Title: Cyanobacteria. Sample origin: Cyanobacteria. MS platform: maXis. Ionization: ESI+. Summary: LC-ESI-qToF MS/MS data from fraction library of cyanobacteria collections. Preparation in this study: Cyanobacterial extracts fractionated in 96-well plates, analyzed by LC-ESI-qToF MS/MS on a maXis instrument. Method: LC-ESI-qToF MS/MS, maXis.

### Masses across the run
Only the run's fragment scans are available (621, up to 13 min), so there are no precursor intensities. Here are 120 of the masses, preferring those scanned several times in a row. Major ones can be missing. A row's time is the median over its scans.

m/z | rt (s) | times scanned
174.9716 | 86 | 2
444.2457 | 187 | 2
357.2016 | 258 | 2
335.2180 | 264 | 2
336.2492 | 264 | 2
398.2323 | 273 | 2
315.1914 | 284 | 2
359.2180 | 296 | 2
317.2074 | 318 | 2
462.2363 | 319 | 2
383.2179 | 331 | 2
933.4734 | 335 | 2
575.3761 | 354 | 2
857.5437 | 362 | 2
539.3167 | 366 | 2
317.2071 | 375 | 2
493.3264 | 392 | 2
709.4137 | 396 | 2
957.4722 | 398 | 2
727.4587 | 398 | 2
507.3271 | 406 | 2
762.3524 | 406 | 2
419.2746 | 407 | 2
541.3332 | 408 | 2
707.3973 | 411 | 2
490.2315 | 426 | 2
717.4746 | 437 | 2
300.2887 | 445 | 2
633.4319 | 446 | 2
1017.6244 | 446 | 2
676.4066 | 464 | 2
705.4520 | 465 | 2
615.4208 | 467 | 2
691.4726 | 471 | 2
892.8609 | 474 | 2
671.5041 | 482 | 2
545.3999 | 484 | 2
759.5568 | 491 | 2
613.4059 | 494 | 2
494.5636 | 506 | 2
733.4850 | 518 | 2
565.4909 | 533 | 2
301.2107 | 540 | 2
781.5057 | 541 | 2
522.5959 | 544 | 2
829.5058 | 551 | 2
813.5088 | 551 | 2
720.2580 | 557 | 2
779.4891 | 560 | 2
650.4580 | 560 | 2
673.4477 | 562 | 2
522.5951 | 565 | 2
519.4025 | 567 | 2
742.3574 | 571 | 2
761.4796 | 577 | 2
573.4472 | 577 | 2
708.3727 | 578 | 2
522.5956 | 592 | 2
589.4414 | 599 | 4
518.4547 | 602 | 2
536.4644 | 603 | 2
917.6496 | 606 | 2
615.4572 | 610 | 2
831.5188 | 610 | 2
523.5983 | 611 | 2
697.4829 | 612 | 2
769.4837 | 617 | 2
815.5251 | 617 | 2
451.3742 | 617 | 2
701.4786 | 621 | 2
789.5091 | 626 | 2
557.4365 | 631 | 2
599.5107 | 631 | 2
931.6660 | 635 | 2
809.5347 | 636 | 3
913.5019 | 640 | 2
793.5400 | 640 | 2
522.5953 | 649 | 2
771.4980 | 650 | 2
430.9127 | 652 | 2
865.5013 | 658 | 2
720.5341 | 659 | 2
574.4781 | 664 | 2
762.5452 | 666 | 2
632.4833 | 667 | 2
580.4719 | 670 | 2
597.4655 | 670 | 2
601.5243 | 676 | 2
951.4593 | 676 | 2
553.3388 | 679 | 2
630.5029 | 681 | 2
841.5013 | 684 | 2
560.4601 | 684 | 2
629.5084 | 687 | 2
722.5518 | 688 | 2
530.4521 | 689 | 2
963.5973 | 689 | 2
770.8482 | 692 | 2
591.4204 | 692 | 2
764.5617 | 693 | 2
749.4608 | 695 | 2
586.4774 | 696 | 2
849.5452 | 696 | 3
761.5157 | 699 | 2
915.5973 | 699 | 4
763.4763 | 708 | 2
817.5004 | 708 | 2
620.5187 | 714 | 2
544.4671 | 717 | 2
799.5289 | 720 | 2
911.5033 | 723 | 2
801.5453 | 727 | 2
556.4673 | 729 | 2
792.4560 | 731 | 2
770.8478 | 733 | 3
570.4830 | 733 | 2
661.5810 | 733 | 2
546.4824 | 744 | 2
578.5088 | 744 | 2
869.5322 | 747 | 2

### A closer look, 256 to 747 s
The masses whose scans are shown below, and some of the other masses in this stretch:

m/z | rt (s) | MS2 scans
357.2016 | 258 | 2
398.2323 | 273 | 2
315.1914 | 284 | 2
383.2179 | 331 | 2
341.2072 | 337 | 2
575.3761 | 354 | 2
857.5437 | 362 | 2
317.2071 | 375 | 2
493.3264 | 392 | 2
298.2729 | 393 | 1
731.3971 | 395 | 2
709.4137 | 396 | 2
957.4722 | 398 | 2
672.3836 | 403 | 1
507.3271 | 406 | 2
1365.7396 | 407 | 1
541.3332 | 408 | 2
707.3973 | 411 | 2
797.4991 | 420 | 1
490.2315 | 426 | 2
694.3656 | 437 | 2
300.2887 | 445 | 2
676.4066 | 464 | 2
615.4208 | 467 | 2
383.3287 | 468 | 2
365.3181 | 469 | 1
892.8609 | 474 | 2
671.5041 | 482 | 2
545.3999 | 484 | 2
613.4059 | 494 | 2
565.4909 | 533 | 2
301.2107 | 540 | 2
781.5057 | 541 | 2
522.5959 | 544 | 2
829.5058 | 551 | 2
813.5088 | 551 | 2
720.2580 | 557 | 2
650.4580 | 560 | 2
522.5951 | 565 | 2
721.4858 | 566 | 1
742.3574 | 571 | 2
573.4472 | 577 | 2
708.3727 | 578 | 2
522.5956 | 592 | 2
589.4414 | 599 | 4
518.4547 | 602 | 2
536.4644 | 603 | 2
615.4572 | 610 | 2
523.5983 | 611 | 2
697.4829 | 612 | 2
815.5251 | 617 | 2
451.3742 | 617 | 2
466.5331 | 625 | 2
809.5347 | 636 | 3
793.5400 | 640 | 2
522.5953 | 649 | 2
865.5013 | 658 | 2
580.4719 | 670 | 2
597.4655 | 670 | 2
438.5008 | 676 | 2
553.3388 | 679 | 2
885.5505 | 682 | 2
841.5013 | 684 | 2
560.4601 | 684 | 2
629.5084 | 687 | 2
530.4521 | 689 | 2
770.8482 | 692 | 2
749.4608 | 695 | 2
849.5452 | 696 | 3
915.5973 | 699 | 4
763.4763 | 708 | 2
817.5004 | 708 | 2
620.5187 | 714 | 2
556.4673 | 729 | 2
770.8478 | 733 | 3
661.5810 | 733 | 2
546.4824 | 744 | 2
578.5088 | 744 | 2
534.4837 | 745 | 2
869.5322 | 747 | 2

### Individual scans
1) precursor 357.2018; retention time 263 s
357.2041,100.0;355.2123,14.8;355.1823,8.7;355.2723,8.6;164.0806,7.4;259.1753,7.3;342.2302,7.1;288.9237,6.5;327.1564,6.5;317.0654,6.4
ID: Tentative composition C20H30NaO4+. This ion alone may not settle the call.

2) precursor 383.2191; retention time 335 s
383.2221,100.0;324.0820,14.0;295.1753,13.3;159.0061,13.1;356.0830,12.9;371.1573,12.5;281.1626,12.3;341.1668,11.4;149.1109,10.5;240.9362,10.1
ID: Tentative composition C22H32NaO4+. This ion alone may not settle the call. Much of the strong signal is not assigned to this ion.

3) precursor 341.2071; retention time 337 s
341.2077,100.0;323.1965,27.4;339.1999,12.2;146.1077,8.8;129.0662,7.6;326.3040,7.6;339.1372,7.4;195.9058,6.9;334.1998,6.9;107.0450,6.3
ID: Tentative composition C20H30NaO3+. This ion alone may not settle the call.

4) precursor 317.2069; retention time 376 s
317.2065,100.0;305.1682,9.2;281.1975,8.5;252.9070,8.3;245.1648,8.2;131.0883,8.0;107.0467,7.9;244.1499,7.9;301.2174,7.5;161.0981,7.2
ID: Tentative composition C18H30NaO3+. This ion alone may not settle the call.

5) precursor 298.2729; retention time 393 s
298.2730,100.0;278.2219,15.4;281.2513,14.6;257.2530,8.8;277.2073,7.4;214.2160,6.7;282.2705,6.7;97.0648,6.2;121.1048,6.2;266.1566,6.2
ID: Tentative composition C18H36NO2+.

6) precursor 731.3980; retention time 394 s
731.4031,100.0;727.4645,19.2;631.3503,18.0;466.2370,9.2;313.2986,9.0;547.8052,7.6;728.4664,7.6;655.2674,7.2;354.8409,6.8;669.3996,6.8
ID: Tentative composition C38H60NaO12+.
Peak formulas, by exact mass: 669.3996: C37H58NaO9+ (loss of CH2O3) | 731.4031: precursor

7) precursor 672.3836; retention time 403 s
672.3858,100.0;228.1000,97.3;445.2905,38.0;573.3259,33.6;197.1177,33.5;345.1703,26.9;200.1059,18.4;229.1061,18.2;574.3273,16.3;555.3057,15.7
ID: Likely palmyramide A, CCCC1OC(=O)C(C(C)C)N=C(O)C(C(C)C)N(C)C(=O)C2CCCN2C(=O)C(Cc2ccccc2)OC(=O)C(C)OC(=O)C1(C)C or a close isomer (C36H53N3O9, [M+H]+).
Ranked candidates for C36H53N3O9 [M+H]+: palmyramide A, CCCC1OC(=O)C(C(C)C)N=C(O)C(C(C)C)N(C)C(=O)C2CCCN2C(=O)C(Cc2ccccc2)OC(=O)C(C)OC(=O)C1(C)C, p=0.35 | other, p=0.65
Peak formulas, by exact mass: 197.1177: C11H17O3+ | 200.1059: C13H14NO+ | 345.1703: C20H25O5+ | 555.3057: C31H43N2O7+ | 573.3259: C35H45N2O5+ | 672.3858: precursor

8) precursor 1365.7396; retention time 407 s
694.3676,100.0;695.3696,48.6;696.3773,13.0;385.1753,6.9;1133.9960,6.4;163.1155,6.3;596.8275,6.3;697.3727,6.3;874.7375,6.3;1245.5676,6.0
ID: Comes out with scan 7, and together they fit one molecule, C36H53N3O9, as [M+H]+ there and [2M+Na]+ here. So this ion is probably C72H106N6NaO18+.

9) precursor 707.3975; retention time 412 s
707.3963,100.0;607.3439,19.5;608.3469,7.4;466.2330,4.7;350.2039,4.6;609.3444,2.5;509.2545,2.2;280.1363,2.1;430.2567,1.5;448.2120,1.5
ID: Tentative composition C36H60NaO12+.

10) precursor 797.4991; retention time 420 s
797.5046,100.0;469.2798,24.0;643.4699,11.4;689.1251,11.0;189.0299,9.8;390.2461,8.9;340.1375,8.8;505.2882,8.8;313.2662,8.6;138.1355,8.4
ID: Tentative composition C43H66N5O9+. What was isolated is the M+1 isotope of that ion.

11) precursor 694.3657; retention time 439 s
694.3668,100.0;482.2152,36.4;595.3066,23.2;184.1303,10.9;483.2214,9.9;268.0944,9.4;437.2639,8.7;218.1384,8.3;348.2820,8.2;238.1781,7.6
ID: Tentatively palmyramide A, CCCC1OC(=O)C(C(C)C)N=C(O)C(C(C)C)N(C)C(=O)C2CCCN2C(=O)C(Cc2ccccc2)OC(=O)C(C)OC(=O)C1(C)C or a related isomer (C36H53N3O9, [M+Na]+). A better scan would help confirm this.
Ranked candidates for C36H53N3O9 [M+Na]+: palmyramide A, CCCC1OC(=O)C(C(C)C)N=C(O)C(C(C)C)N(C)C(=O)C2CCCN2C(=O)C(Cc2ccccc2)OC(=O)C(C)OC(=O)C1(C)C, p=0.27 | other, p=0.73
Peak formulas, by exact mass: 184.1303: C8H19NNaO2+ | 218.1384: C10H20NO4+ | 595.3066: C33H43N2O8+ | 694.3668: precursor

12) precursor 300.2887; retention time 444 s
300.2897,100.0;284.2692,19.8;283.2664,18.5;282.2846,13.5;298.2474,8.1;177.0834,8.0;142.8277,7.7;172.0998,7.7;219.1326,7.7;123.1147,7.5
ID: Tentative composition C18H38NO2+.

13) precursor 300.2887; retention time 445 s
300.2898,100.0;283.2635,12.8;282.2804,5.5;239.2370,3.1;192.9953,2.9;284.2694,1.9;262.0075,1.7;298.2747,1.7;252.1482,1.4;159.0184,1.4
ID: Composition C18H38NO2+; not identified further.
Ranked candidates for C18H37NO2 [M+H]+: Palmitoylethanolamide, CCCCCCCCCCCCCCCC(=O)NCCO, p=0.10 | other, p=0.90
Peak formulas, by exact mass: 239.2370: C16H31O+ (loss of C2H7NO) | 282.2804: C18H36NO+ (loss of H2O) | 283.2635: C18H35O2+ (loss of NH3) | 300.2898: precursor

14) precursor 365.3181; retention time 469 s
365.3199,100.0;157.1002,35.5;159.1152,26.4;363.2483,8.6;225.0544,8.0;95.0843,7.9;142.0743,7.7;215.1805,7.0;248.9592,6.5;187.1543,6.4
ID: Tentative composition C27H41+. A better scan would help confirm this.

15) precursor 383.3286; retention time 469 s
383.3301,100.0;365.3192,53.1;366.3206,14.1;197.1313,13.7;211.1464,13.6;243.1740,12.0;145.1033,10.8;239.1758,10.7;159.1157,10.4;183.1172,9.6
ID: Tentative composition C27H43O+.

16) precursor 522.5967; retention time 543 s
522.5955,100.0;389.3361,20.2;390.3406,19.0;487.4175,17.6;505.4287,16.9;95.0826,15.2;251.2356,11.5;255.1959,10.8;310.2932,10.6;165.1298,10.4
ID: Tentative composition C36H76N+. A better scan would help confirm this. Much of the strong signal is not assigned to this ion.

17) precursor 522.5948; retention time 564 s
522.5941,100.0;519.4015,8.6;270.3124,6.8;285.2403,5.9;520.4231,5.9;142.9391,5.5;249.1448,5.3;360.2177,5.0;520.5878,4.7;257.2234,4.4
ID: Tentative composition C36H76N+. A better scan would help confirm this.

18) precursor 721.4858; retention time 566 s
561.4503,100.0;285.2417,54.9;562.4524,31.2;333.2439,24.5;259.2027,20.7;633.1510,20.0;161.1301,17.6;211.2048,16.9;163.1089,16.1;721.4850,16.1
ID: Tentatively the lipid PA 38:5;O (C41H71O9P, [M+H-H2O]+).
Peak formulas, by exact mass: 211.2048: C14H27O+ | 259.2027: C18H27O+ | 285.2417: C17H33O3+ | 333.2439: C21H33O3+ | 561.4503: C35H61O5+ | 721.4850: precursor

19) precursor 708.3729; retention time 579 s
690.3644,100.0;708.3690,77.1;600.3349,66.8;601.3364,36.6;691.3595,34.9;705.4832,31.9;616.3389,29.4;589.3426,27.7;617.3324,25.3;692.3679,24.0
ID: Tentative composition C41H50N5O6+. A better scan would help confirm this.
Peak formulas, by exact mass: 616.3389: C36H46N3O6+ (loss of C5H4N2) | 690.3644: C41H48N5O5+ (loss of H2O) | 708.3690: precursor

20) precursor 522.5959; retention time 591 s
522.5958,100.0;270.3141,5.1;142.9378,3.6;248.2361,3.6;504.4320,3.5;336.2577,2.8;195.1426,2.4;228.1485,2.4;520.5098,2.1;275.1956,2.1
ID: Tentative composition C36H76N+.

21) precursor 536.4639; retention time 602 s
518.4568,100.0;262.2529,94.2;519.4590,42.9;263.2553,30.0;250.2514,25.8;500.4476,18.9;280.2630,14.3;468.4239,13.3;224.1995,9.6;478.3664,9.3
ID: Tentative composition C33H62NO4+. A better scan would help confirm this.
Peak formulas, by exact mass: 224.1995: C14H26NO+ | 250.2514: C17H32N+ | 262.2529: C18H32N+ | 280.2630: C18H34NO+ | 468.4239: C32H54NO+ | 500.4476: C33H58NO2+ (loss of 2 H2O) | 518.4568: C33H60NO3+ (loss of H2O)

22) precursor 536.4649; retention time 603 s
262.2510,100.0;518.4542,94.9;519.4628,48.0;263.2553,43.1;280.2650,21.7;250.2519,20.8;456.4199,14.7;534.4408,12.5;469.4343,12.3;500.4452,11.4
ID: Tentatively the lipid Cer 33:3;O3 (C33H61NO4, [M+H]+).
Peak formulas, by exact mass: 250.2519: C17H32N+ | 262.2510: C18H32N+ | 280.2650: C18H34NO+ | 456.4199: C31H54NO+ | 500.4452: C33H58NO2+ (loss of 2 H2O) | 518.4542: C33H60NO3+ (loss of H2O)

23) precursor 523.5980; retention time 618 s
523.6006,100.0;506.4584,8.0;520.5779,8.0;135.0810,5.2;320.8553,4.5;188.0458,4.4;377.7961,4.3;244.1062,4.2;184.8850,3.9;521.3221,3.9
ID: Tentative composition C36H76N+. What was isolated is the M+1 isotope of that ion.

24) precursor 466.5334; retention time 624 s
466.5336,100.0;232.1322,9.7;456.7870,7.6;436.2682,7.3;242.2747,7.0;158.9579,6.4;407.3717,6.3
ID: Tentative composition C32H68N+. A better scan would help confirm this.

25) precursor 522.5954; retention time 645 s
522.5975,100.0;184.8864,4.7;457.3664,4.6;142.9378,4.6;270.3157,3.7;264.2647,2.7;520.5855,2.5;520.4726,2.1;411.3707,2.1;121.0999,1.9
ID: Tentative composition C36H76N+. A better scan would help confirm this.

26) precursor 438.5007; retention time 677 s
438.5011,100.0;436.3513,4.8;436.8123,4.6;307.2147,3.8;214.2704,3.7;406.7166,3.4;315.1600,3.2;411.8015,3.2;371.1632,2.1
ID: Tentative composition C30H64N+. A better scan would help confirm this.

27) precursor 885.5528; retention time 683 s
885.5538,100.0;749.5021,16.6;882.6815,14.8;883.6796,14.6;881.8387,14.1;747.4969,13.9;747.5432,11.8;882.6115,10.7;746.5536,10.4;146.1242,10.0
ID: Tentative composition C55H73N4O6+. This ion alone may not settle the call.

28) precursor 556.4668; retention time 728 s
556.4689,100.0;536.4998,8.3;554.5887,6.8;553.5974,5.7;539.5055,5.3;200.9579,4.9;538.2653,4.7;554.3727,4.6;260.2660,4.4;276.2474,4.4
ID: Tentative composition C34H63NNaO3+. This ion alone may not settle the call.

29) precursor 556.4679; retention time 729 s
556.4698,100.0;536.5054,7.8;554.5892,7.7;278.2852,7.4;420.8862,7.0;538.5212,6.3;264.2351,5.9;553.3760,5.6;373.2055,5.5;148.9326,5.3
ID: Tentative composition C34H63NNaO3+. This ion alone may not settle the call.

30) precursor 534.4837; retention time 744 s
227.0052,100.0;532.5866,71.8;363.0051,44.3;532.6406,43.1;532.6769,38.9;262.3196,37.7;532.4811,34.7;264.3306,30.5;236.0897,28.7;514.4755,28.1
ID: Composition C32H65NNaO3+; not identified further. This ion alone may not settle the call.

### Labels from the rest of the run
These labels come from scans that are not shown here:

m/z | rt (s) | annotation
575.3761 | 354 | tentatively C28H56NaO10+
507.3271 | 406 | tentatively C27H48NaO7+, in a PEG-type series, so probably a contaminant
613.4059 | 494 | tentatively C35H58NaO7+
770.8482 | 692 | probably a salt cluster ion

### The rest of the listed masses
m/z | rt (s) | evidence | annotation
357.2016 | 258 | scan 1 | tentatively C20H30NaO4+
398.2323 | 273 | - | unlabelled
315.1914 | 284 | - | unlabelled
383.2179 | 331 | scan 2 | tentatively C22H32NaO4+ (the spectrum may be mixed)
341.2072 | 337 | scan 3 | tentatively C20H30NaO3+
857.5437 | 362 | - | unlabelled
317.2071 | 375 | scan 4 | tentatively C18H30NaO3+
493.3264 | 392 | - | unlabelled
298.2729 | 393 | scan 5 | tentatively C18H36NO2+
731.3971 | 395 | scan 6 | tentatively C38H60NaO12+
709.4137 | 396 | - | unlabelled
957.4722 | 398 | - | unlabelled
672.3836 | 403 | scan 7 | likely palmyramide A or an isomer, C36H53N3O9 [M+H]+
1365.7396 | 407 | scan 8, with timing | probably [2M+Na]+ of the molecule that gives 672.3836 (likely palmyramide A or an isomer)
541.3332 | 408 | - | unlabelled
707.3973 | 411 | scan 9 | tentatively C36H60NaO12+
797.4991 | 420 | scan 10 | perhaps an isotope peak of C43H66N5O9+
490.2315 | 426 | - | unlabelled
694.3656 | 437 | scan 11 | tentatively palmyramide A or an isomer, C36H53N3O9 [M+Na]+
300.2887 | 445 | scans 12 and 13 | tentatively C18H38NO2+
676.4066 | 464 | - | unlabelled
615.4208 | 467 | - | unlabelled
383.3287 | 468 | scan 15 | tentatively C27H43O+
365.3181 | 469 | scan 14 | tentatively C27H41+
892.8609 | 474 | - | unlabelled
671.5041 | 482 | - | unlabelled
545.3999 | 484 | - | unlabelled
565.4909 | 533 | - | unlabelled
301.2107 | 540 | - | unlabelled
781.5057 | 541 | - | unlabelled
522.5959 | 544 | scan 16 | tentatively C36H76N+ (the spectrum may be mixed)
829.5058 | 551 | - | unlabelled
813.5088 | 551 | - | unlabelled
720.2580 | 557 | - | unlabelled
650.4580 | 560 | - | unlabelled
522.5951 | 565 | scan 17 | tentatively C36H76N+
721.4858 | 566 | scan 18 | tentatively PA 38:5;O, C41H71O9P [M+H-H2O]+
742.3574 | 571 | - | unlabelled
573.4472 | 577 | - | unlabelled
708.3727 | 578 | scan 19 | tentatively C41H50N5O6+
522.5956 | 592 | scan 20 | tentatively C36H76N+
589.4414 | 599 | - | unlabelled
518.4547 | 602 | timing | probably [M+H-H2O]+ of the molecule that gives 536.4644 (tentatively Cer 33:3;O3)
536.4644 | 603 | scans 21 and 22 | tentatively Cer 33:3;O3, C33H61NO4 [M+H]+
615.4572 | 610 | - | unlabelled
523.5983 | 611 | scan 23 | perhaps an isotope peak of C36H76N+
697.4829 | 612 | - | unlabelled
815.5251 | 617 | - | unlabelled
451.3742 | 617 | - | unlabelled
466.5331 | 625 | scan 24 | tentatively C32H68N+
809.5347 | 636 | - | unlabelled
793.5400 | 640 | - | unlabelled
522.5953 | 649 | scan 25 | tentatively C36H76N+
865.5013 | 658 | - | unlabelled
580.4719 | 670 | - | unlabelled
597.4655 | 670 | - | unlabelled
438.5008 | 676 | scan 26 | tentatively C30H64N+
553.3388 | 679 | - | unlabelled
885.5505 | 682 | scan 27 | tentatively C55H73N4O6+
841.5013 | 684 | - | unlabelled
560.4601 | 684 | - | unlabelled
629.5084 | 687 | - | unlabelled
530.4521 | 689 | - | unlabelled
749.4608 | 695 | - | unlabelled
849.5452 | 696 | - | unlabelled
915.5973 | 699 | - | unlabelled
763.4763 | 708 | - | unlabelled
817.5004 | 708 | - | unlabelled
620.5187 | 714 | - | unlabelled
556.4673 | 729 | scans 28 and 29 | tentatively C34H63NNaO3+
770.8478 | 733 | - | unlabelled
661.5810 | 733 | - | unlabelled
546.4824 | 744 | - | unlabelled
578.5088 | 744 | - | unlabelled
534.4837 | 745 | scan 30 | probably C32H65NNaO3+
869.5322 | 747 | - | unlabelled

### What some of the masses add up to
- At 403 s, 2 masses probably come from one molecule, likely palmyramide A or an isomer (C36H53N3O9): 672.3836 [M+H]+ and 1365.7396 [2M+Na]+.
- At 603 s, 2 masses probably come from one molecule, tentatively Cer 33:3;O3 (C33H61NO4): 536.4644 [M+H]+ and 518.4547 [M+H-H2O]+.